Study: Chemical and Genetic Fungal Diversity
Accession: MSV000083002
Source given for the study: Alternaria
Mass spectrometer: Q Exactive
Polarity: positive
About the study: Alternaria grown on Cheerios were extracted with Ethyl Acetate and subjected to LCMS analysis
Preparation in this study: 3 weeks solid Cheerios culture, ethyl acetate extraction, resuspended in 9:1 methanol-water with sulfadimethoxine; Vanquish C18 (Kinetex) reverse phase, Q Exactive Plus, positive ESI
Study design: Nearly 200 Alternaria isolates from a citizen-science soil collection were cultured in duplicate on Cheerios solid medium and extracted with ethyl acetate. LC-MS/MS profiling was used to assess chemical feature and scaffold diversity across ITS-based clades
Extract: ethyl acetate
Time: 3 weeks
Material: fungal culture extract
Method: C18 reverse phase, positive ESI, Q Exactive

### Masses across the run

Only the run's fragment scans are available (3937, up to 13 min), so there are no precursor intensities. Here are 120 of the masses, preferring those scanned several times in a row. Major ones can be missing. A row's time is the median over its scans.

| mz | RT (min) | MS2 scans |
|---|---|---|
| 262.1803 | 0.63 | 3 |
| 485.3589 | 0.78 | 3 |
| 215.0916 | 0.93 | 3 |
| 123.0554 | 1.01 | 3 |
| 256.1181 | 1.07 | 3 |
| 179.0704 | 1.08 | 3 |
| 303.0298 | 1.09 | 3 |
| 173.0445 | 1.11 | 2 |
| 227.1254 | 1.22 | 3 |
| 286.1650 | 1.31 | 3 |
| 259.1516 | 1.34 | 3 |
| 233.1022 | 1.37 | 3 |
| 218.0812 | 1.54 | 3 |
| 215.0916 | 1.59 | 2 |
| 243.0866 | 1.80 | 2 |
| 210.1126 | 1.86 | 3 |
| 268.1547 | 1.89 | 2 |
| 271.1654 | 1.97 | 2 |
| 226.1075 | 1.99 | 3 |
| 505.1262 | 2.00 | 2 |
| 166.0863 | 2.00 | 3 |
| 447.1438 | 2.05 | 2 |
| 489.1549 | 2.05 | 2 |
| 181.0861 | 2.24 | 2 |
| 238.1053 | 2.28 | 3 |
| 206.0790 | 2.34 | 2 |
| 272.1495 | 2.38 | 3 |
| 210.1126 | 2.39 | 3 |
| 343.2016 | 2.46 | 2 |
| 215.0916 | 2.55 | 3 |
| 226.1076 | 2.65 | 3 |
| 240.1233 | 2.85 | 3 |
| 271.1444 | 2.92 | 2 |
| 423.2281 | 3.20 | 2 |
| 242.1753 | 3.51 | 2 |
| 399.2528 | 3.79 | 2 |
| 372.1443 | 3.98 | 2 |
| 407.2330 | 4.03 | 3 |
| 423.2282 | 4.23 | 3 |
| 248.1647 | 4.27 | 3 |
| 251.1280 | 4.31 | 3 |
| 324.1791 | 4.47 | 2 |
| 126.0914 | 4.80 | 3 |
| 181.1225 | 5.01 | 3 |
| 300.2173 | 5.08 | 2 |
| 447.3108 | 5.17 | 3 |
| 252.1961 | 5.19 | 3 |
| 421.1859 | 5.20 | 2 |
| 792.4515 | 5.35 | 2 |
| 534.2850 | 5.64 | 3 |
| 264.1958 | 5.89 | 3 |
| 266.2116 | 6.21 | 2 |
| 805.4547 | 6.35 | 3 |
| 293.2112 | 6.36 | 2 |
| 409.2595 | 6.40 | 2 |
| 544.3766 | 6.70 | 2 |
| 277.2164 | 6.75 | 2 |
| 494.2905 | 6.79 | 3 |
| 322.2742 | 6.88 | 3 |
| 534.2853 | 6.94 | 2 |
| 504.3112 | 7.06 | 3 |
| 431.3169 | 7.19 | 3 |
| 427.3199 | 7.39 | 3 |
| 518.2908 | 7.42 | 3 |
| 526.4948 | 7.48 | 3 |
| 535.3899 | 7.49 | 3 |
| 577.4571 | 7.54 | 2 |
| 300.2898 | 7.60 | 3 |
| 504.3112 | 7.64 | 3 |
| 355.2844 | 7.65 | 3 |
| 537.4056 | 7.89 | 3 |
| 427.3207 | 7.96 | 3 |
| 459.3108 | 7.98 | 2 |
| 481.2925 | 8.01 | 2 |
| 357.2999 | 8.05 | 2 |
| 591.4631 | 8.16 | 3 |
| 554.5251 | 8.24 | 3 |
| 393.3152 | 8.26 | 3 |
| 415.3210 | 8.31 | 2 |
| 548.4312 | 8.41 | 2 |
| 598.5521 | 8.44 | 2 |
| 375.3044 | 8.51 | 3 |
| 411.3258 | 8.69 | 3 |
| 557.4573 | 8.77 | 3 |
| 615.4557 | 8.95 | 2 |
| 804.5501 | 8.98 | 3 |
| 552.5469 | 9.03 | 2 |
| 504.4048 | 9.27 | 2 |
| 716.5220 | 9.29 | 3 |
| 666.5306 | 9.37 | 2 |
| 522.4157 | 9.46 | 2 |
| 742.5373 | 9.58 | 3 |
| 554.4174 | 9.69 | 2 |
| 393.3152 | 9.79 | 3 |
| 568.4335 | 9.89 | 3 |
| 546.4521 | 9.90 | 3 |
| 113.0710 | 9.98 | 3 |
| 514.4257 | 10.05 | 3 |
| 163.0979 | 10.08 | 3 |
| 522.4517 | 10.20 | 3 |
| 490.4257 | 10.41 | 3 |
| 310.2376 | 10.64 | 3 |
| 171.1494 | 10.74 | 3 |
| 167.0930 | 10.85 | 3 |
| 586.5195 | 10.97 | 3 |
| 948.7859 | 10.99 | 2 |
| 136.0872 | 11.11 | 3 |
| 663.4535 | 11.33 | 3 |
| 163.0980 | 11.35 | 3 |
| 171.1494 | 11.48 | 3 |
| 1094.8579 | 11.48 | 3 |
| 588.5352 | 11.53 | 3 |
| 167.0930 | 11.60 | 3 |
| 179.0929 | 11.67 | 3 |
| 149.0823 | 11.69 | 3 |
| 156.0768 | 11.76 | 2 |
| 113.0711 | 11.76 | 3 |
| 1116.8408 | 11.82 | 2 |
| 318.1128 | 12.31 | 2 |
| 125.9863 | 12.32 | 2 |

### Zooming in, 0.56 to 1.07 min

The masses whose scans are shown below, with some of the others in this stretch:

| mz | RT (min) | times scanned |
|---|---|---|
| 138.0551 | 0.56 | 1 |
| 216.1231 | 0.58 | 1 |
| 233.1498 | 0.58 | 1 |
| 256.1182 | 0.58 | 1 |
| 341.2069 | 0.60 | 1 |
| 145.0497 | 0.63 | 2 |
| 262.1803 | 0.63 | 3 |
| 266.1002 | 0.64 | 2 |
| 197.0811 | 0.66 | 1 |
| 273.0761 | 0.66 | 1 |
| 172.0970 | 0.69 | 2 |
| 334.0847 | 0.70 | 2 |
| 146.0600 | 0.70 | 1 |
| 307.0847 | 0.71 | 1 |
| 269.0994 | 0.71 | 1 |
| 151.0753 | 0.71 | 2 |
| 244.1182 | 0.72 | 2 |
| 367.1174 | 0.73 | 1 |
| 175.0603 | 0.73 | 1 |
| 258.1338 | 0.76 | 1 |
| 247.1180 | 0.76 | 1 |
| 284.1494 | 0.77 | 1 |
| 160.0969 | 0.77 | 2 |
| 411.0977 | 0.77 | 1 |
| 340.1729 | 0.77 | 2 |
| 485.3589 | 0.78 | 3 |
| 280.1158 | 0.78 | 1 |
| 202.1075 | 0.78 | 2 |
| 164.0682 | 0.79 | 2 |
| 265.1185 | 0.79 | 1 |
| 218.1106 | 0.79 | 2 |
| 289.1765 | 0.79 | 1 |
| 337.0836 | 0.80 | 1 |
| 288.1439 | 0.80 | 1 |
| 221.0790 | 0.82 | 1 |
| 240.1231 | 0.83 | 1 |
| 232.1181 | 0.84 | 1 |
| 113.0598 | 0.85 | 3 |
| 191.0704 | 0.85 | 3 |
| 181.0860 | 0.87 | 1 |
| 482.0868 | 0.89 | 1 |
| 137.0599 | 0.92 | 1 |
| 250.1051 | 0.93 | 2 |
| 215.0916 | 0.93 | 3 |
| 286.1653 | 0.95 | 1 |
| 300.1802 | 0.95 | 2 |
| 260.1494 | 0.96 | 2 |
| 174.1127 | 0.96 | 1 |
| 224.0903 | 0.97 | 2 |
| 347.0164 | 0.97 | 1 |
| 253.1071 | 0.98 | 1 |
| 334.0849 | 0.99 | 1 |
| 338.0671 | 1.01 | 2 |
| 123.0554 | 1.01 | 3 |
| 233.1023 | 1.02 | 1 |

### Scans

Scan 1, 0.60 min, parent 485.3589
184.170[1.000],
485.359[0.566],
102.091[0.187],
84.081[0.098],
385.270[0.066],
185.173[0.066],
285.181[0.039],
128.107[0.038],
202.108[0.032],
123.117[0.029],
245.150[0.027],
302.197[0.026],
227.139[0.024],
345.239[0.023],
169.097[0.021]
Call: Tentative composition C26H49N2O6+.
Peaks: m/z 84.081 C5H10N+; m/z 102.091 C5H12NO+; m/z 184.170 C11H22NO+; m/z 385.270 C20H37N2O5+; m/z 485.359 C26H49N2O6+ precursor
Possible structures for C26H48N2O6 [M+H]+ (probability): CC1(C)CC(O)CC(C)(C)N1CCOC(=O)CCC(=O)OCCN1C(C)(C)CC(O)CC1(C)C (in silico): 0.16; other: 0.84

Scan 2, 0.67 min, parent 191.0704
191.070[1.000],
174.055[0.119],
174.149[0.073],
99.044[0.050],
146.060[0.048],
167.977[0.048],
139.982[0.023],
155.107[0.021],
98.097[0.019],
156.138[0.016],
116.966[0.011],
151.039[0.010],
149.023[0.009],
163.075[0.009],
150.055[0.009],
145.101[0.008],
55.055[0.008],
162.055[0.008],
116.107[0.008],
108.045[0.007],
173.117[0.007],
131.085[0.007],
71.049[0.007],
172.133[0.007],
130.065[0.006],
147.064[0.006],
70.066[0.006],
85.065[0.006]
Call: Tentative composition C11H11O3+. A better scan would help confirm this.

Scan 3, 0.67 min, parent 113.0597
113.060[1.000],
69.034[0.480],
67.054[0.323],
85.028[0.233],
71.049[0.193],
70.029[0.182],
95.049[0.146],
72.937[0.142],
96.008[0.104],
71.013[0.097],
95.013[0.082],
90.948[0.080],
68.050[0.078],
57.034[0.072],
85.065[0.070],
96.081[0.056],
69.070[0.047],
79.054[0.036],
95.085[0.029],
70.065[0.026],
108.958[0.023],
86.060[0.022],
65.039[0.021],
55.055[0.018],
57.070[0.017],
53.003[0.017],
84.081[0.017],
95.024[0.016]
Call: The ion is C6H9O2+.
Peaks: m/z 57.034 C3H5O+; m/z 65.039 C5H5+; m/z 67.054 C5H7+; m/z 69.034 C4H5O+; m/z 69.070 C5H9+; m/z 71.013 C3H3O2+; m/z 71.049 C4H7O+; m/z 85.028 C4H5O2+; m/z 85.065 C5H9O+; m/z 95.049 C6H7O+; m/z 113.060 C6H9O2+ precursor
Possible structures for C6H10O3 [M+H-H2O]+ (probability): (Hydroxyethyl)methacrylate, C=C(C)C(=O)OCCO: 0.14; other: 0.86

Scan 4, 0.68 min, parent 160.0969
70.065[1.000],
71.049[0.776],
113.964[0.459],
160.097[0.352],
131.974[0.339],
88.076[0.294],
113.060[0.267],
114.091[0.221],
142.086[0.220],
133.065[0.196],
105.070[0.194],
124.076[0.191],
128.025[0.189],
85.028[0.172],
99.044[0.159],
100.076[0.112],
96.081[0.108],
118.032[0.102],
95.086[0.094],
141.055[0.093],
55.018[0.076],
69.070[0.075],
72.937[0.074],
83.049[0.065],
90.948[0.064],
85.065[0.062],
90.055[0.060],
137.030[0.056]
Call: Ion C7H14NO3+, likely [M+H]+ of C7H13NO3; structure open.
Peaks: m/z 55.018 C3H3O+; m/z 69.070 C5H9+; m/z 70.065 C4H8N+; m/z 71.049 C4H7O+; m/z 83.049 C5H7O+; m/z 85.028 C4H5O2+; m/z 85.065 C5H9O+; m/z 88.076 C4H10NO+; m/z 90.055 C3H8NO2+; m/z 96.081 C6H10N+; m/z 99.044 C5H7O2+; m/z 100.076 C5H10NO+; m/z 113.060 C6H9O2+; m/z 114.091 C6H12NO+; m/z 124.076 C7H10NO+; m/z 142.086 C7H12NO2+; m/z 160.097 C7H14NO3+ precursor

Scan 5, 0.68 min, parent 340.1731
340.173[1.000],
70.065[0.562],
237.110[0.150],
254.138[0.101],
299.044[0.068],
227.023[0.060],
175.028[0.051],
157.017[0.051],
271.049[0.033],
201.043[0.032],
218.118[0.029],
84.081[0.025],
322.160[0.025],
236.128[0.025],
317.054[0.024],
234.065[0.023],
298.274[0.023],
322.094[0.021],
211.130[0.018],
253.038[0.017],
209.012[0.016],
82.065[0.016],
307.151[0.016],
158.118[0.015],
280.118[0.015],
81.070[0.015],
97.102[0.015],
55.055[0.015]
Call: Small ions: 70.065 C4H8N+. Tentative formulas, best first: C15H27NNaO6+, score 0.15. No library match.

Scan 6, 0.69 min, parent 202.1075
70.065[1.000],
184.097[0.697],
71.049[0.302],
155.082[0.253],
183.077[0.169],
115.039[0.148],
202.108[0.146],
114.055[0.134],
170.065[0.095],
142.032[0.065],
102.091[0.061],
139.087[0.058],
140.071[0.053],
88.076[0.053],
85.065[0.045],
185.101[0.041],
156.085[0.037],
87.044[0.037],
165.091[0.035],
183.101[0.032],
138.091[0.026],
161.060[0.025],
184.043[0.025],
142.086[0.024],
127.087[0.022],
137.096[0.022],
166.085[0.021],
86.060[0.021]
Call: The ion is C9H16NO4+.
Peaks: m/z 70.065 C4H8N+; m/z 71.049 C4H7O+; m/z 85.065 C5H9O+; m/z 88.076 C4H10NO+; m/z 102.091 C5H12NO+; m/z 114.055 C5H8NO2+; m/z 115.039 C5H7O3+; m/z 140.071 C7H10NO2+; m/z 184.097 C9H14NO3+; m/z 202.108 C9H16NO4+ precursor

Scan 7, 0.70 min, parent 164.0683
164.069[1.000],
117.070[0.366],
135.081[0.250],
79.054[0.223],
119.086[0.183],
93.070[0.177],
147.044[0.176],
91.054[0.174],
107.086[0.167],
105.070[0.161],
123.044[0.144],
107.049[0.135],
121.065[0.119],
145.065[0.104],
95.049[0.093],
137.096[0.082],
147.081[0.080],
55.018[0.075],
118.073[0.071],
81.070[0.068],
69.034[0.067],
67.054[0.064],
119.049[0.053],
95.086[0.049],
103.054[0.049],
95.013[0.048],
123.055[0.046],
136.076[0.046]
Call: The ion is C7H11NNaO2+. This ion alone may not settle the call.

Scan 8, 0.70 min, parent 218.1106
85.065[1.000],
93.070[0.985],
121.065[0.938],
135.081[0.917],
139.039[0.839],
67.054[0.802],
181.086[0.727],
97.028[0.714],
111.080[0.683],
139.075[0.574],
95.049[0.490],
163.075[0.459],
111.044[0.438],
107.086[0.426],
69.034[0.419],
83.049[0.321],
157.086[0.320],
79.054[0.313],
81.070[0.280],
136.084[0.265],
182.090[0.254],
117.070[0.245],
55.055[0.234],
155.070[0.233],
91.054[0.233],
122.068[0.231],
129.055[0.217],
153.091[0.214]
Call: Ion C10H17O5+, likely [M+H]+ of C10H16O5; structure open. What was isolated is the M+1 isotope of that ion.

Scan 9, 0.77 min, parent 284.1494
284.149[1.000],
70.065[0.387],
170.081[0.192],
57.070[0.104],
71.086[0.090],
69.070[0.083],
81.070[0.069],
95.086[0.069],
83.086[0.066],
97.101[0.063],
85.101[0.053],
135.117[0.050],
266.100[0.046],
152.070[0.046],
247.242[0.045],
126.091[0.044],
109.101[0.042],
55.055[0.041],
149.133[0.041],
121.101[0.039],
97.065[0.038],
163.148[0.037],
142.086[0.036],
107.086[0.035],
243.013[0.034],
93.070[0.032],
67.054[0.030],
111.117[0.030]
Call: Ion C14H22NO5+, likely [M+H]+ of C14H21NO5; structure open.
Peaks: m/z 55.055 C4H7+; m/z 57.070 C4H9+; m/z 67.054 C5H7+; m/z 69.070 C5H9+; m/z 70.065 C4H8N+; m/z 71.086 C5H11+; m/z 81.070 C6H9+; m/z 83.086 C6H11+; m/z 85.101 C6H13+; m/z 93.070 C7H9+; m/z 95.086 C7H11+; m/z 97.065 C6H9O+; m/z 97.101 C7H13+; m/z 107.086 C8H11+; m/z 109.101 C8H13+; m/z 111.117 C8H15+; m/z 121.101 C9H13+; m/z 126.091 C7H12NO+; m/z 135.117 C10H15+; m/z 142.086 C7H12NO2+; m/z 149.133 C11H17+; m/z 152.070 C8H10NO2+; m/z 163.148 C12H19+; m/z 170.081 C8H12NO3+; m/z 284.149 C14H22NO5+ precursor
Possible structures for C14H21NO5 [M+H]+ (probability): CC(C)CC1OC(=O)C2CCCN2C(=O)C(C)OC1=O (in silico): 0.19; CC(C)CC1OC(=O)C(C)OC(=O)C2CCCN2C1=O (in silico): 0.03; other: 0.78

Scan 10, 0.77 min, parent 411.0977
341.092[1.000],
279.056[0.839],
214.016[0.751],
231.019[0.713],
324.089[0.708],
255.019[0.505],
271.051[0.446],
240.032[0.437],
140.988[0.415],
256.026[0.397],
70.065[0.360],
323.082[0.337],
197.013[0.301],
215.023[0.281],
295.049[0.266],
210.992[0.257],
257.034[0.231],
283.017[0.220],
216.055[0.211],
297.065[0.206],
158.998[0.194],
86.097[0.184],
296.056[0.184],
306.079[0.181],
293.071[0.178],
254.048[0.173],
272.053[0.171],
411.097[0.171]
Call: Losses from the precursor: C5H8O4 to 279.056. Small ions: 86.097 C5H12N+, 70.065 C4H8N+. Formula: undetermined. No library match.

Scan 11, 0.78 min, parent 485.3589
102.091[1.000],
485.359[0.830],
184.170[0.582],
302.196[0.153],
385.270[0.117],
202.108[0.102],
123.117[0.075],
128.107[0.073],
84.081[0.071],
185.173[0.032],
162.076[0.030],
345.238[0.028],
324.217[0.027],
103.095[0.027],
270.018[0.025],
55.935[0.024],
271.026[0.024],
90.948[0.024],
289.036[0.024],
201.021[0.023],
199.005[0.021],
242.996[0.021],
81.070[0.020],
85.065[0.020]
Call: Ion C26H49N2O6+, likely [M+H]+ of C26H48N2O6; structure open.
Peaks: m/z 84.081 C5H10N+; m/z 102.091 C5H12NO+; m/z 123.117 C9H15+; m/z 128.107 C7H14NO+; m/z 184.170 C11H22NO+; m/z 202.108 C9H16NO4+; m/z 302.196 C15H28NO5+; m/z 385.270 C20H37N2O5+; m/z 485.359 C26H49N2O6+ precursor
Possible structures for C26H48N2O6 [M+H]+ (probability): CC1(C)CC(OC(=O)CCC(=O)OC2CC(C)(C)N(CCO)C(C)(C)C2)CC(C)(C)N1CCO: 0.49; CCON1C(C)(C)CC(OC(=O)CCC(=O)OC2CC(C)(C)N(OCC)C(C)(C)C2)CC1(C)C: 0.05; other: 0.46

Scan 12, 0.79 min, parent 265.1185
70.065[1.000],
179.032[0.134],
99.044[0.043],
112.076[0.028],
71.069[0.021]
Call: The ion is C13H17N2O4+.
Peaks: m/z 70.065 C4H8N+; m/z 99.044 C5H7O2+

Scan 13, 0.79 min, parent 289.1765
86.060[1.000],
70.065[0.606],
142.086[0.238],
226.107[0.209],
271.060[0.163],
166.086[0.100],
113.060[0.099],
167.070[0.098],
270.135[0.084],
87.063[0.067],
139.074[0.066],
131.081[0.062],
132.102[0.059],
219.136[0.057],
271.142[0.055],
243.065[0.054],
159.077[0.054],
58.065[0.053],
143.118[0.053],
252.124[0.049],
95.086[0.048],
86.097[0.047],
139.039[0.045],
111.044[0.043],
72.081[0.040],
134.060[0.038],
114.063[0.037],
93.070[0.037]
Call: Small ions: 167.070 C9H11O3+, 159.077 C6H11N2O3+, 143.118 C7H15N2O+, 142.086 C7H12NO2+, 132.102 C6H14NO2+, 131.081 C5H11N2O2+, 113.060 C6H9O2+, 86.060 C4H8NO+, 70.065 C4H8N+, 58.065 C3H8N+. Formula: undetermined. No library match.

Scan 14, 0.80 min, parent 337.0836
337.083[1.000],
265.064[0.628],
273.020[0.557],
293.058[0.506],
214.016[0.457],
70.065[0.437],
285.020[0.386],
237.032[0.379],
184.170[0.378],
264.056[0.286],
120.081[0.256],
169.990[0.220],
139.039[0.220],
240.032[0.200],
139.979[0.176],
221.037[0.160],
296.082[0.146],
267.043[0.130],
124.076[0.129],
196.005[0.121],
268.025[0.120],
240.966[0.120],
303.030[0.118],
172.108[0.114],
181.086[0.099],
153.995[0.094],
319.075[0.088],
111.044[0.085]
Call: Small ions: 139.039 C7H7O3+, 124.076 C7H10NO+, 120.081 C8H10N+, 111.044 C6H7O2+, 70.065 C4H8N+. Formula: undetermined. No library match.

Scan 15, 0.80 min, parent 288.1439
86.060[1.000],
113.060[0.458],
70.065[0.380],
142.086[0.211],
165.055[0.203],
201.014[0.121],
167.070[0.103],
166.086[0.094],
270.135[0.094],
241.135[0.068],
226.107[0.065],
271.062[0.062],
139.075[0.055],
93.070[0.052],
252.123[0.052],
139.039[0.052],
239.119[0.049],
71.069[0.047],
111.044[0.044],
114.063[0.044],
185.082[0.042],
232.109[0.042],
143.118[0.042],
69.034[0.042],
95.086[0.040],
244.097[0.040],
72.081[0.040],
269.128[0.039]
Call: Tentative composition C13H22NO6+.
Peaks: m/z 69.034 C4H5O+; m/z 70.065 C4H8N+; m/z 86.060 C4H8NO+; m/z 93.070 C7H9+; m/z 95.086 C7H11+; m/z 111.044 C6H7O2+; m/z 113.060 C6H9O2+; m/z 139.039 C7H7O3+; m/z 139.075 C8H11O2+; m/z 142.086 C7H12NO2+; m/z 166.086 C9H12NO2+; m/z 167.070 C9H11O3+; m/z 185.082 C9H13O4+; m/z 226.107 C11H16NO4+; m/z 252.123 C13H18NO4+

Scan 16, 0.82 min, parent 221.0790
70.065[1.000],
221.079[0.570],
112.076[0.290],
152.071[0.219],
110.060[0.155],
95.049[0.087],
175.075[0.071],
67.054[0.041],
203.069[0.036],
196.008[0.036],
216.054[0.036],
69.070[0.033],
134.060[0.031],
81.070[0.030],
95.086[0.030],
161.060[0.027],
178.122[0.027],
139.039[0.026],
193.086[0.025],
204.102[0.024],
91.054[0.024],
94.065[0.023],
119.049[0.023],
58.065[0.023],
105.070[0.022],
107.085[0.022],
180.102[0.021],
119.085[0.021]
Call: Small ions: 152.071 C8H10NO2+, 112.076 C6H10NO+, 110.060 C6H8NO+, 95.049 C6H7O+, 70.065 C4H8N+. Formula: undetermined. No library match.

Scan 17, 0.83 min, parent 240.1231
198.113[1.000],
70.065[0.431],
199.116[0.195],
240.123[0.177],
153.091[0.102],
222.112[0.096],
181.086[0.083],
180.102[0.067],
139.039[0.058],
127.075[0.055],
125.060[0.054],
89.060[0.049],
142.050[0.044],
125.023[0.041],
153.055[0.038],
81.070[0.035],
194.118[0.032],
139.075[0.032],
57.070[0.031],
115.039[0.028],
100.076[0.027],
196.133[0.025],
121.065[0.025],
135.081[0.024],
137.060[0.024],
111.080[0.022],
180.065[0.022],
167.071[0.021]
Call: Ion C12H18NO4+, likely [M+H]+ of C12H17NO4; structure open.
Peaks: m/z 70.065 C4H8N+; m/z 89.060 C4H9O2+; m/z 125.023 C6H5O3+; m/z 125.060 C7H9O2+; m/z 127.075 C7H11O2+; m/z 139.039 C7H7O3+; m/z 142.050 C6H8NO3+; m/z 153.091 C9H13O2+; m/z 180.102 C10H14NO2+; m/z 181.086 C10H13O3+; m/z 198.113 C10H16NO3+; m/z 240.123 C12H18NO4+ precursor

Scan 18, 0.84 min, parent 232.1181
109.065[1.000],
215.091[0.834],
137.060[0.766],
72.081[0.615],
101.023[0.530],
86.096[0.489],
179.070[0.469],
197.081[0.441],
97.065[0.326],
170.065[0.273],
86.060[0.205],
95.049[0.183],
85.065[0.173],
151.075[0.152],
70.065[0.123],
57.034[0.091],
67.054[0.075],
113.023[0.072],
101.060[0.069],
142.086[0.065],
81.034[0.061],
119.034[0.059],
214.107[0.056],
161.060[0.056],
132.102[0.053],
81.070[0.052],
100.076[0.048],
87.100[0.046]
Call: The ion is C10H18NO5+.
Peaks: m/z 57.034 C3H5O+; m/z 67.054 C5H7+; m/z 81.034 C5H5O+; m/z 81.070 C6H9+; m/z 85.065 C5H9O+; m/z 95.049 C6H7O+; m/z 97.065 C6H9O+; m/z 101.023 C4H5O3+; m/z 101.060 C5H9O2+; m/z 109.065 C7H9O+; m/z 113.023 C5H5O3+; m/z 119.034 C4H7O4+; m/z 137.060 C8H9O2+; m/z 151.075 C9H11O2+; m/z 161.060 C10H9O2+; m/z 179.070 C10H11O3+; m/z 197.081 C10H13O4+; m/z 214.107 C10H16NO4+; m/z 215.091 C10H15O5+

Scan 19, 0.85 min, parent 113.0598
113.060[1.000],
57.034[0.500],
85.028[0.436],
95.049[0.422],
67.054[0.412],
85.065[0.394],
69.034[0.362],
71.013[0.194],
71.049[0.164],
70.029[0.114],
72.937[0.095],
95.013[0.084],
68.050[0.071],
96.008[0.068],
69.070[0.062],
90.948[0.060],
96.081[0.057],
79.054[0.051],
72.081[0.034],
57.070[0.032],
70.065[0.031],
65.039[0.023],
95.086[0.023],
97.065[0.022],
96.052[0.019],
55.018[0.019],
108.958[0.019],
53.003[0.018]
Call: The ion is C6H9O2+.
Peaks: m/z 57.034 C3H5O+; m/z 57.070 C4H9+; m/z 65.039 C5H5+; m/z 67.054 C5H7+; m/z 69.034 C4H5O+; m/z 69.070 C5H9+; m/z 71.013 C3H3O2+; m/z 71.049 C4H7O+; m/z 85.028 C4H5O2+; m/z 85.065 C5H9O+; m/z 95.049 C6H7O+; m/z 113.060 C6H9O2+ precursor

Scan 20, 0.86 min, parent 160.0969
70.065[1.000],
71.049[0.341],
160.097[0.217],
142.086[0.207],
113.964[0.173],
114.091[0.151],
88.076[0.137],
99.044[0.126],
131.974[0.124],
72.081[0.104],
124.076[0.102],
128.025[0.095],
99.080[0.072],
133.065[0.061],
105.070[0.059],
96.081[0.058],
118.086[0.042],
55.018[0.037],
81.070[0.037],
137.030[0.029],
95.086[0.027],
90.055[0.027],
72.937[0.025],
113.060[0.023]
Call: Ion C7H14NO3+, likely [M+H]+ of C7H13NO3; structure open.
Peaks: m/z 70.065 C4H8N+; m/z 71.049 C4H7O+; m/z 72.081 C4H10N+; m/z 88.076 C4H10NO+; m/z 96.081 C6H10N+; m/z 99.044 C5H7O2+; m/z 99.080 C6H11O+; m/z 114.091 C6H12NO+; m/z 118.086 C5H12NO2+; m/z 124.076 C7H10NO+; m/z 142.086 C7H12NO2+; m/z 160.097 C7H14NO3+ precursor

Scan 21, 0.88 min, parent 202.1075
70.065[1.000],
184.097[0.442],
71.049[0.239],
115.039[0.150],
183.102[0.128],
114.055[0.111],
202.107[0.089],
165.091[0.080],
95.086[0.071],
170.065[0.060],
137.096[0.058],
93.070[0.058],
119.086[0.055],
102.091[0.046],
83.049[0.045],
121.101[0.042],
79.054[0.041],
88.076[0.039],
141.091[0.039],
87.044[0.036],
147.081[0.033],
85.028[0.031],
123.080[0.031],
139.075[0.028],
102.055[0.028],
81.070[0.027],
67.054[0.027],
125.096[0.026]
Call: The ion is C9H16NO4+.
Peaks: m/z 70.065 C4H8N+; m/z 71.049 C4H7O+; m/z 79.054 C6H7+; m/z 83.049 C5H7O+; m/z 93.070 C7H9+; m/z 95.086 C7H11+; m/z 102.091 C5H12NO+; m/z 114.055 C5H8NO2+; m/z 115.039 C5H7O3+; m/z 184.097 C9H14NO3+; m/z 202.107 C9H16NO4+ precursor

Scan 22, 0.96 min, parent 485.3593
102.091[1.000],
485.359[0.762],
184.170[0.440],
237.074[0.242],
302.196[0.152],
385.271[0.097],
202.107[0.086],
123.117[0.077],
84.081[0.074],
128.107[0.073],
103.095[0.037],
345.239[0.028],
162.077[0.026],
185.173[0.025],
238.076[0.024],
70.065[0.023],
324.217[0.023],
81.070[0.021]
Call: Ion C26H49N2O6+, likely [M+H]+ of C26H48N2O6; structure open.
Peaks: m/z 84.081 C5H10N+; m/z 102.091 C5H12NO+; m/z 123.117 C9H15+; m/z 128.107 C7H14NO+; m/z 184.170 C11H22NO+; m/z 202.107 C9H16NO4+; m/z 302.196 C15H28NO5+; m/z 385.271 C20H37N2O5+; m/z 485.359 C26H49N2O6+ precursor
Possible structures for C26H48N2O6 [M+H]+ (probability): CC1(C)CC(OC(=O)CCC(=O)OC2CC(C)(C)N(CCO)C(C)(C)C2)CC(C)(C)N1CCO: 0.49; CCON1C(C)(C)CC(OC(=O)CCC(=O)OC2CC(C)(C)N(OCC)C(C)(C)C2)CC1(C)C: 0.05; other: 0.46

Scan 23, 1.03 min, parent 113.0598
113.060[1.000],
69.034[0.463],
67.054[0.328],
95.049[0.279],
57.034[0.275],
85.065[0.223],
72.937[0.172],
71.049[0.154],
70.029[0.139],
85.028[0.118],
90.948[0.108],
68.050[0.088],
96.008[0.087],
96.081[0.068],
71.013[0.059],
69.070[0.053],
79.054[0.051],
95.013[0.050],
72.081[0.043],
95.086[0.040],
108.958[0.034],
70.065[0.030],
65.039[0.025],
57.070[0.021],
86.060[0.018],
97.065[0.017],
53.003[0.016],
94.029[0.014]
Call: The ion is C6H9O2+. May be an in-source fragment.
Peaks: m/z 57.034 C3H5O+; m/z 57.070 C4H9+; m/z 65.039 C5H5+; m/z 67.054 C5H7+; m/z 69.034 C4H5O+; m/z 69.070 C5H9+; m/z 71.013 C3H3O2+; m/z 71.049 C4H7O+; m/z 85.028 C4H5O2+; m/z 85.065 C5H9O+; m/z 95.049 C6H7O+; m/z 113.060 C6H9O2+ precursor

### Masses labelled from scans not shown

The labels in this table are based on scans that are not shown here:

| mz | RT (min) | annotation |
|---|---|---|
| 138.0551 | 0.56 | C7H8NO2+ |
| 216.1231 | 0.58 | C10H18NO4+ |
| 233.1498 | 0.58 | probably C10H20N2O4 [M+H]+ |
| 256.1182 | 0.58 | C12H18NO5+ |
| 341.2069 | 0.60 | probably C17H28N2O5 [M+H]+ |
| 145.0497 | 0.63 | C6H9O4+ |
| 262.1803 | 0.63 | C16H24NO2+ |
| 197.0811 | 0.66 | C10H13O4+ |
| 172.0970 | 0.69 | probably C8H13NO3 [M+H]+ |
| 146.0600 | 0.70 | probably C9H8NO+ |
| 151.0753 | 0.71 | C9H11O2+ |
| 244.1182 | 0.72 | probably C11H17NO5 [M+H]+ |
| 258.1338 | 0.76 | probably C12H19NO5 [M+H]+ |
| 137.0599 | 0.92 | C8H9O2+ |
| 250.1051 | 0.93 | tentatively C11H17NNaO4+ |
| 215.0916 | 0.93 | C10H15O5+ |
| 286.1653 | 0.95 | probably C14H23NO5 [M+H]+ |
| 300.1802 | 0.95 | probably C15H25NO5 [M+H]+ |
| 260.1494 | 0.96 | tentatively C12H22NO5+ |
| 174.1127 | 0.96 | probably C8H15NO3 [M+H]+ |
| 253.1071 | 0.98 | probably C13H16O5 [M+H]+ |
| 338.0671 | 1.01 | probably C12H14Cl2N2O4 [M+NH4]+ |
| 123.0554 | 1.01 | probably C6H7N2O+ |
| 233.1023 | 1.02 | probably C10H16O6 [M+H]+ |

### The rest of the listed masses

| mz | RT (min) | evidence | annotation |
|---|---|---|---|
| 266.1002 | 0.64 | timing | probably [M+Na]+ of the molecule that gives 244.1182 (C11H17NO5) |
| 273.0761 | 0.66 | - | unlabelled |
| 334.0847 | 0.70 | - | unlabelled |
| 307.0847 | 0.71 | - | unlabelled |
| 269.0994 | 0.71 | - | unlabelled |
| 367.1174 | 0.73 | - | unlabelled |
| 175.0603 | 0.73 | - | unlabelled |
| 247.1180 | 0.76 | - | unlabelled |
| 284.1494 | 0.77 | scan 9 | probably C14H21NO5 [M+H]+ |
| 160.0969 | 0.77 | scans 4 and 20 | probably C7H13NO3 [M+H]+ |
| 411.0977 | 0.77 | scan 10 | unlabelled |
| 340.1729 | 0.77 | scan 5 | unlabelled |
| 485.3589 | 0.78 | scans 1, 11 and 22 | probably C26H48N2O6 [M+H]+ |
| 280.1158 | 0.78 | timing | probably [M+Na]+ of the molecule that gives 258.1338 (C12H19NO5) |
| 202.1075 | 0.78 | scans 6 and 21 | C9H16NO4+ |
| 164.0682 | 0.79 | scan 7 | probably C7H11NNaO2+ |
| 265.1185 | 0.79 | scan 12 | C13H17N2O4+ |
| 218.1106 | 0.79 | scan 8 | perhaps an isotope peak of C10H17O5+ |
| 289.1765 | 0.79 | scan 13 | unlabelled |
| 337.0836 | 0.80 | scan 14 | unlabelled |
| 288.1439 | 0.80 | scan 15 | tentatively C13H22NO6+ |
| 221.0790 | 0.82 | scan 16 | unlabelled |
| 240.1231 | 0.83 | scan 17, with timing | probably [M+H-H2O]+ of the molecule that gives 258.1338 (C12H19NO5) |
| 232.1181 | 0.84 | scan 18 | C10H18NO5+ |
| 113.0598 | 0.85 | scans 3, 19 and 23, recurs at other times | C6H9O2+ (perhaps background, or a peak's tail) |
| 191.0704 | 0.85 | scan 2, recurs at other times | tentatively C11H11O3+ (perhaps background, or a peak's tail) |
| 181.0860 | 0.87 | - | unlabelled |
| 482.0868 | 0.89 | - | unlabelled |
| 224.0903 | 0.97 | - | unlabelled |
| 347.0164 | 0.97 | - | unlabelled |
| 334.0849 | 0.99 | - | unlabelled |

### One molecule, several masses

- At 0.72 min, 2 masses probably come from one molecule, C11H17NO5: 244.1182 [M+H]+ and 266.1002 [M+Na]+.
- At 0.76 min, 3 masses probably come from one molecule, C12H19NO5: 258.1338 [M+H]+, 280.1158 [M+Na]+ and 240.1231 [M+H-H2O]+.